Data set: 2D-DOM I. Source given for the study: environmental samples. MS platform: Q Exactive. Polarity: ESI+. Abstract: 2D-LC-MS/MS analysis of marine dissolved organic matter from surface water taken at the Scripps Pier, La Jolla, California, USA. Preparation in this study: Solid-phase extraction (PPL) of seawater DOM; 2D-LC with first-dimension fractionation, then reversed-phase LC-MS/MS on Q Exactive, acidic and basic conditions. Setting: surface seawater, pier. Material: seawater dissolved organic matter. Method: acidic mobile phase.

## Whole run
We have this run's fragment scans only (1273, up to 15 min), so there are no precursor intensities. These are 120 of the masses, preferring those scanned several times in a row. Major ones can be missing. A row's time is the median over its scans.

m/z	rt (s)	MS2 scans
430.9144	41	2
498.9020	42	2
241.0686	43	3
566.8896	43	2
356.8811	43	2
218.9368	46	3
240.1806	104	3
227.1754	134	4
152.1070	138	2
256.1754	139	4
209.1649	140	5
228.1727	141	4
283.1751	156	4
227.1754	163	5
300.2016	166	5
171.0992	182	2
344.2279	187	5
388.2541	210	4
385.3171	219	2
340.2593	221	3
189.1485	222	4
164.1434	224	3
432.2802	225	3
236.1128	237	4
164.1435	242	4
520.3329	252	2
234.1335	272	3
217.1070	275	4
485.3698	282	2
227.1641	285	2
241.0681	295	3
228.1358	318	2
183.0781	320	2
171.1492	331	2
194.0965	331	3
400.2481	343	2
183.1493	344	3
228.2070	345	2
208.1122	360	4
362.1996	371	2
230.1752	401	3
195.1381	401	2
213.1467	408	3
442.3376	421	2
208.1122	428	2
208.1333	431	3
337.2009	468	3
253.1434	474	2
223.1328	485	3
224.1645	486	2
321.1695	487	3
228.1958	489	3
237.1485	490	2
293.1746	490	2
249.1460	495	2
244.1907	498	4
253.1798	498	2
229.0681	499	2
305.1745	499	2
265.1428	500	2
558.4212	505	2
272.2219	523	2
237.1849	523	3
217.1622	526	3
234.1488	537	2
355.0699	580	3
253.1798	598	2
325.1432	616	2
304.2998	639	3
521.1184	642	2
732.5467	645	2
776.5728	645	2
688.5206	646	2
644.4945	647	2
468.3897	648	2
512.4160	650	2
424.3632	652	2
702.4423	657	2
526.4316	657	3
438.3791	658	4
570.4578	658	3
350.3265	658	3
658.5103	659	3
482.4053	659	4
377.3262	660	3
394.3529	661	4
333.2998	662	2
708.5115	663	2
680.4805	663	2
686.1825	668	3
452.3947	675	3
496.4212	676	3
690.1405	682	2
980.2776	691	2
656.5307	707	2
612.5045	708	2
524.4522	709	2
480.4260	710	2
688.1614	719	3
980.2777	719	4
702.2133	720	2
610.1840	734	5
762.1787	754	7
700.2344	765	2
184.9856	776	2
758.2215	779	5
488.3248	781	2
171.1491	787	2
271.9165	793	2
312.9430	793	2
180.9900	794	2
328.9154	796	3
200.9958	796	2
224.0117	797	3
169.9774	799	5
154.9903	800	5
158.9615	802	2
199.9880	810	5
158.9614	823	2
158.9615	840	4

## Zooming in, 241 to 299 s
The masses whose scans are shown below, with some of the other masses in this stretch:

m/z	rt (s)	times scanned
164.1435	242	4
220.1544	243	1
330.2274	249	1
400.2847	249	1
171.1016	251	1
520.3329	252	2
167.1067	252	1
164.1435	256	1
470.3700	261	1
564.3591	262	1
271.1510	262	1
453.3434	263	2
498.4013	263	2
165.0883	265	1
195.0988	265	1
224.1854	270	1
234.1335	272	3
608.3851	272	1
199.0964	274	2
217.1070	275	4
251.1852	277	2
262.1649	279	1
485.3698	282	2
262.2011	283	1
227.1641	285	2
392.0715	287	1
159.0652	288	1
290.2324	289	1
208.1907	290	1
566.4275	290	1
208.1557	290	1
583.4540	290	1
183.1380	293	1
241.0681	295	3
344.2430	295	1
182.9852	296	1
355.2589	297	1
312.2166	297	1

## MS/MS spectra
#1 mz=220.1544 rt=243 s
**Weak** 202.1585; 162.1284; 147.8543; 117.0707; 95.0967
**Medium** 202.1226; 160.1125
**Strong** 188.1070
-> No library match. No formula scored well.

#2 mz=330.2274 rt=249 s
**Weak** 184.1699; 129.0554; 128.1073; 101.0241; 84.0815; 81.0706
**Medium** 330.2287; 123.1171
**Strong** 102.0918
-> Likely formula C17H31NO5 ([M+H]+, ion C17H32NO5+). Likely class: Fatty Acyls.
Structure candidates for C17H31NO5 [M+H]+, most likely first:
CCOC(=O)CCC(=O)OC1CC(C)(C)N(CCO)C(C)(C)C1 (in silico) (0.20)
CCOC(=O)CCC(=O)OC(C)N1C(C)(C)CC(O)CC1(C)C (0.03)
none of these (0.77)
Peaks:
81.0706: C6H9+
102.0918: C5H12NO+
123.1171: C9H15+
330.2287: precursor

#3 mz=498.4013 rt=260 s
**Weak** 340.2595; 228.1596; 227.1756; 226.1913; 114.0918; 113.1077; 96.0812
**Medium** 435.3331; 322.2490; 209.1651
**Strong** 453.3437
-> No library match. No formula scored well. Mass differences fit C2H7N to 453.3437. Fragments with one fitting formula: 114.0918 C6H12NO+.

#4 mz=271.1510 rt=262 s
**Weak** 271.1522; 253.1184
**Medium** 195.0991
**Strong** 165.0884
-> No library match. No formula scored well.

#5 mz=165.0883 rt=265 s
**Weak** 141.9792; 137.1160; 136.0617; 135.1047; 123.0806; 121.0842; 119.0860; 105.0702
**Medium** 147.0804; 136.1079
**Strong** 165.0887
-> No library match. No formula scored well. Fragments with one fitting formula: 136.0617 C5H6N5+, 123.0806 C8H11O+.

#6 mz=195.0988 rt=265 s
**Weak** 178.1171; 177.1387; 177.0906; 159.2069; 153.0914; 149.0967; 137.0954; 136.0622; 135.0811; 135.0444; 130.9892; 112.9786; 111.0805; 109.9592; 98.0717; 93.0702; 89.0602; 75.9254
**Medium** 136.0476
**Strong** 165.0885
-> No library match. No formula scored well. Mass differences fit CH2O to 165.0885. Fragments with one fitting formula: 153.0914 C9H13O2+.

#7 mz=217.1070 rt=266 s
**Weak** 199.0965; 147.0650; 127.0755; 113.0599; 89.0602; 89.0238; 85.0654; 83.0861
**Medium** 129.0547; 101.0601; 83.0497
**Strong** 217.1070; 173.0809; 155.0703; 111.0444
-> The ion is C10H17O5+.
Peaks:
83.0497: C5H7O+
89.0602: C4H9O2+
101.0601: C5H9O2+
111.0444: C6H7O2+
127.0755: C7H11O2+
129.0547: C6H9O3+
155.0703: C8H11O3+
173.0809: C8H13O4+
199.0965: C10H15O4+
217.1070: precursor

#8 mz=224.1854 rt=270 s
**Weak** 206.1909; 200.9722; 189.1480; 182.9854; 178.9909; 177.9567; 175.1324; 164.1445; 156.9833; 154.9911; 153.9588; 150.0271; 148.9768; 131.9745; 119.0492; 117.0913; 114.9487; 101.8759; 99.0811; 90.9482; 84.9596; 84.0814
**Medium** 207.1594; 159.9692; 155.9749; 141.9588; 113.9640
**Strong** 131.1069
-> Likely formula C10H22O4 ([M+NH4]+, ion C10H26NO4+).
Structure candidates for C10H22O4 [M+NH4]+, most likely first:
COCC(C)OCC(C)OCC(C)O (0.14)
3-[3-(3-methoxypropoxy)propoxy]propan-1-ol, COCCCOCCCOCCCO (0.05)
none of these (0.81)
Peaks:
117.0913: C6H13O2+
131.1069: C7H15O2+
207.1594: C10H23O4+

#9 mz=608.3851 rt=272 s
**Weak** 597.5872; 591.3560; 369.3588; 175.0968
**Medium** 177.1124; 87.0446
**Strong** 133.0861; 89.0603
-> Level 3: C26H54O14 | [M+NH4]+ | HO-PEG13-OH or isomer | OCCOCCOCCOCCOCCOCCOCCOCCOCCOCCOCCOCCOCCO.
Peaks:
87.0446: C4H7O2+
89.0603: C4H9O2+
133.0861: C6H13O3+
177.1124: C8H17O4+

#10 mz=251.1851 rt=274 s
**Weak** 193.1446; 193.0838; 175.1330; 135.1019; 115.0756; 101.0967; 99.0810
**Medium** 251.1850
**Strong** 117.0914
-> Likely formula C12H26O5 ([M+H]+, ion C12H27O5+). Likely class: Organooxygen compounds.
Structure candidates for C12H26O5 [M+H]+, most likely first:
CC(O)COCC(C)OC(C)COCC(C)O (0.29)
Tetrapropylene glycol, CC(O)COC(C)COC(C)COC(C)CO (0.18)
CC(O)COC(C)COCC(C)OCC(C)O (0.17)
1-[2-[2-(2-hydroxypropoxy)propoxy]propoxy]propan-2-ol, CC(O)COCC(C)OCC(C)OCC(C)O (0.09)
3-[3-[3-(3-hydroxypropoxy)propoxy]propoxy]propan-1-ol, OCCCOCCCOCCCOCCCO (0.09)
none of these (0.18)
Peaks:
99.0810: C6H11O+
117.0914: C6H13O2+
175.1330: C9H19O3+
251.1850: precursor

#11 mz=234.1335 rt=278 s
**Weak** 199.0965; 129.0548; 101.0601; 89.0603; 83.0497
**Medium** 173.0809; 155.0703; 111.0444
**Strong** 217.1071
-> The ion is C10H20NO5+.
Peaks:
111.0444: C6H7O2+
129.0548: C6H9O3+
155.0703: C8H11O3+
173.0809: C8H13O4+
199.0965: C10H15O4+
217.1071: C10H17O5+

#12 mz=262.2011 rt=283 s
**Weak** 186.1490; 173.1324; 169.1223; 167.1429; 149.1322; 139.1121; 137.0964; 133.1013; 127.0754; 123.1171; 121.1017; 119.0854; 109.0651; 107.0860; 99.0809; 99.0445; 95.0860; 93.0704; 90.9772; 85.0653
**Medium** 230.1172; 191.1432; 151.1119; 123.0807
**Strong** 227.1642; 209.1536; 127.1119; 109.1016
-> Likely formula C13H24O4 ([M+NH4]+, ion C13H28NO4+).
Structure candidates for C13H24O4 [M+NH4]+, most likely first:
CC(=O)CCC(O)C1(C)CCC(C(C)(C)O)O1 (0.11)
none of these (0.89)
Peaks:
85.0653: C5H9O+
95.0860: C7H11+
99.0445: C5H7O2+
99.0809: C6H11O+
109.1016: C8H13+
121.1017: C9H13+
123.0807: C8H11O+
127.0754: C7H11O2+
127.1119: C8H15O+
133.1013: C10H13+
137.0964: C9H13O+
149.1322: C11H17+
151.1119: C10H15O+
167.1429: C11H19O+
169.1223: C10H17O2+
173.1324: C13H17+
186.1490: C10H20NO2+
191.1432: C13H19O+
209.1536: C13H21O2+
227.1642: C13H23O3+

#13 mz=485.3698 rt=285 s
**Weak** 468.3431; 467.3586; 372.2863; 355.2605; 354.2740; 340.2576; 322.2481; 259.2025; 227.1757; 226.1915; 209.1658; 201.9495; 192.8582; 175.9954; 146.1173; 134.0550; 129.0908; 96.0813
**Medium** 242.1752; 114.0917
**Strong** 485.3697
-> Likely formula C25H48N4O5 ([M+H]+, ion C25H49N4O5+).
Structure candidates for C25H48N4O5 [M+H]+, most likely first:
COC(=O)CCCCCNC(=O)CCCCCNC(=O)CCCCCNC(=O)CCCCCN (in silico) (0.21)
none of these (0.79)
Peaks:
96.0813: C6H10N+
114.0917: C6H12NO+
129.0908: C7H13O2+
146.1173: C7H16NO2+
209.1658: C12H21N2O+
226.1915: C12H24N3O+
227.1757: C12H23N2O2+
242.1752: C13H24NO3+
259.2025: C13H27N2O3+
355.2605: C19H35N2O4+
372.2863: C19H38N3O4+
468.3431: C25H46N3O5+
485.3697: precursor

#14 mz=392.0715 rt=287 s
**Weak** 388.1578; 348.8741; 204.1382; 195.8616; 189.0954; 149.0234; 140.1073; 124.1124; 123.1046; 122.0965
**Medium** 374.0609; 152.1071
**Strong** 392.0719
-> C18H19NO5PS+ fits the precursor's mass; [M+H]+ of C18H18NO5PS. Structure not assigned.
Peaks:
122.0965: C8H12N+
124.1124: C8H14N+
140.1073: C8H14NO+
152.1071: C9H14NO+
374.0609: C18H17NO4PS+
392.0719: precursor

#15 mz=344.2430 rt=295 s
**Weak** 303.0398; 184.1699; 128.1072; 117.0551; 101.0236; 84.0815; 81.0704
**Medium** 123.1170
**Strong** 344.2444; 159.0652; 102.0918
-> Likely formula C18H33NO5 ([M+H]+, ion C18H34NO5+).
Peaks:
81.0704: C6H9+
84.0815: C5H10N+
101.0236: C4H5O3+
102.0918: C5H12NO+
123.1170: C9H15+
128.1072: C7H14NO+
159.0652: C7H11O4+
344.2444: precursor

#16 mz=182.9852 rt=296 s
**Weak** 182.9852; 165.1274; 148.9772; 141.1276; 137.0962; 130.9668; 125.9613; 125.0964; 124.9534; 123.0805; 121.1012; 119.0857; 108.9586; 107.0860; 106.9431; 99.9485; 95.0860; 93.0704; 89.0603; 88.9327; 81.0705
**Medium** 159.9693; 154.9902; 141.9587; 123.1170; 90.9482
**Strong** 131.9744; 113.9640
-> Likely inorganic or metal-containing ion. A better scan would help confirm this.

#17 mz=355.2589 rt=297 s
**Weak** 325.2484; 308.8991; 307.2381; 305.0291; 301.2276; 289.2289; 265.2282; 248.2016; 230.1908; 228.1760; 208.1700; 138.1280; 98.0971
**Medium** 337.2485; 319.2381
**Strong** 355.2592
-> The ion is C19H35N2O4+. Possibly formed in the source.
Peaks:
98.0971: C6H12N+
230.1908: C16H24N+
248.2016: C16H26NO+
289.2289: C18H29N2O+
301.2276: C19H29N2O+
307.2381: C18H31N2O2+
319.2381: C19H31N2O2+
325.2484: C18H33N2O3+
337.2485: C19H33N2O3+
355.2592: precursor

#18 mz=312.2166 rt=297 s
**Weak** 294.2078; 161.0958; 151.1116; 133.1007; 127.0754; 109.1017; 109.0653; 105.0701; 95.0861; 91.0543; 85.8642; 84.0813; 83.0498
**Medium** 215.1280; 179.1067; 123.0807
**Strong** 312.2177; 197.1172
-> Ion formula probably C17H30NO4+.
Peaks:
84.0813: C5H10N+
109.0653: C7H9O+
109.1017: C8H13+
123.0807: C8H11O+
127.0754: C7H11O2+
161.0958: C11H13O+
179.1067: C11H15O2+
197.1172: C11H17O3+
215.1280: C11H19O4+
312.2177: precursor

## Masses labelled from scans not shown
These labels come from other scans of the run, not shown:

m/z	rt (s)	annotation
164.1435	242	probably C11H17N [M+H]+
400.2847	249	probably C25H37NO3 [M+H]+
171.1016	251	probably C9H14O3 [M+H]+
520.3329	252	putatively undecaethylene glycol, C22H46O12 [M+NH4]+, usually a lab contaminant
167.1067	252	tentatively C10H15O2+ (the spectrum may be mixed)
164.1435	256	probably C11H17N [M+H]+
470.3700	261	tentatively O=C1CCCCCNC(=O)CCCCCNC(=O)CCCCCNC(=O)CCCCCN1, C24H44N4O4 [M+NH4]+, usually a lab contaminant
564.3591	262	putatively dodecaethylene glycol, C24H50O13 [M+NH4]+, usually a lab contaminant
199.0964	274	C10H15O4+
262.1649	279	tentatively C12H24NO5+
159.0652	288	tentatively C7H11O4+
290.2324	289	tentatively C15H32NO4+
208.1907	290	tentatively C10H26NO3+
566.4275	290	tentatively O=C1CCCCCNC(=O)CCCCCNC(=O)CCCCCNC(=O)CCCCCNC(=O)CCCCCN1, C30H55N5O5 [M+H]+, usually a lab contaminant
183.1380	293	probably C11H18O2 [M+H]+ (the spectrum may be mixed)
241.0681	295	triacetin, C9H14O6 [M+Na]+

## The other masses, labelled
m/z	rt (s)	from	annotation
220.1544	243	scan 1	unlabelled
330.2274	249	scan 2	probably C17H31NO5 [M+H]+
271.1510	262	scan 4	unlabelled
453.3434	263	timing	probably [M+H]+ of the molecule that gives 470.3700 (tentatively O=C1CCCCCNC(=O)CCCCCNC(=O)CCCCCNC(=O)CCCCCN1), usually a lab contaminant
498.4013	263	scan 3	unlabelled
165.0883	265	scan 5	unlabelled
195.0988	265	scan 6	unlabelled
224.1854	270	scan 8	probably C10H22O4 [M+NH4]+
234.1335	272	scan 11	C10H20NO5+
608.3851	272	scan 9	tentatively HO-PEG13-OH or an isomer, C26H54O14 [M+NH4]+, usually a lab contaminant
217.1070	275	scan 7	C10H17O5+
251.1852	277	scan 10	probably C12H26O5 [M+H]+
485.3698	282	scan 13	probably C25H48N4O5 [M+H]+
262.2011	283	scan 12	probably C13H24O4 [M+NH4]+
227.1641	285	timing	probably [M+H-H2O]+ of the molecule that gives 262.2011 (C13H24O4)
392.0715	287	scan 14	probably C18H18NO5PS [M+H]+
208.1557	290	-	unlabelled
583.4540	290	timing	probably [M+NH4]+ of the molecule that gives 566.4275 (C30H55N5O5), usually a lab contaminant
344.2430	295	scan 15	probably C18H33NO5 [M+H]+
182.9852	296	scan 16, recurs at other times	probably an inorganic or metal-containing ion (perhaps background, or a peak's tail)
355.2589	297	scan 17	C19H35N2O4+
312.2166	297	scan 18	tentatively C17H30NO4+

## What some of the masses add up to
- At 261 s, 2 masses probably come from one molecule, tentatively O=C1CCCCCNC(=O)CCCCCNC(=O)CCCCCNC(=O)CCCCCN1 (C24H44N4O4), usually a lab contaminant: 470.3700 [M+NH4]+ and 453.3434 [M+H]+.
- At 283 s, 2 masses probably come from one molecule, C13H24O4: 262.2011 [M+NH4]+ and 227.1641 [M+H-H2O]+.
- At 290 s, 2 masses probably come from one molecule, tentatively O=C1CCCCCNC(=O)CCCCCNC(=O)CCCCCNC(=O)CCCCCNC(=O)CCCCCN1 (C30H55N5O5), usually a lab contaminant: 566.4275 [M+H]+ and 583.4540 [M+NH4]+.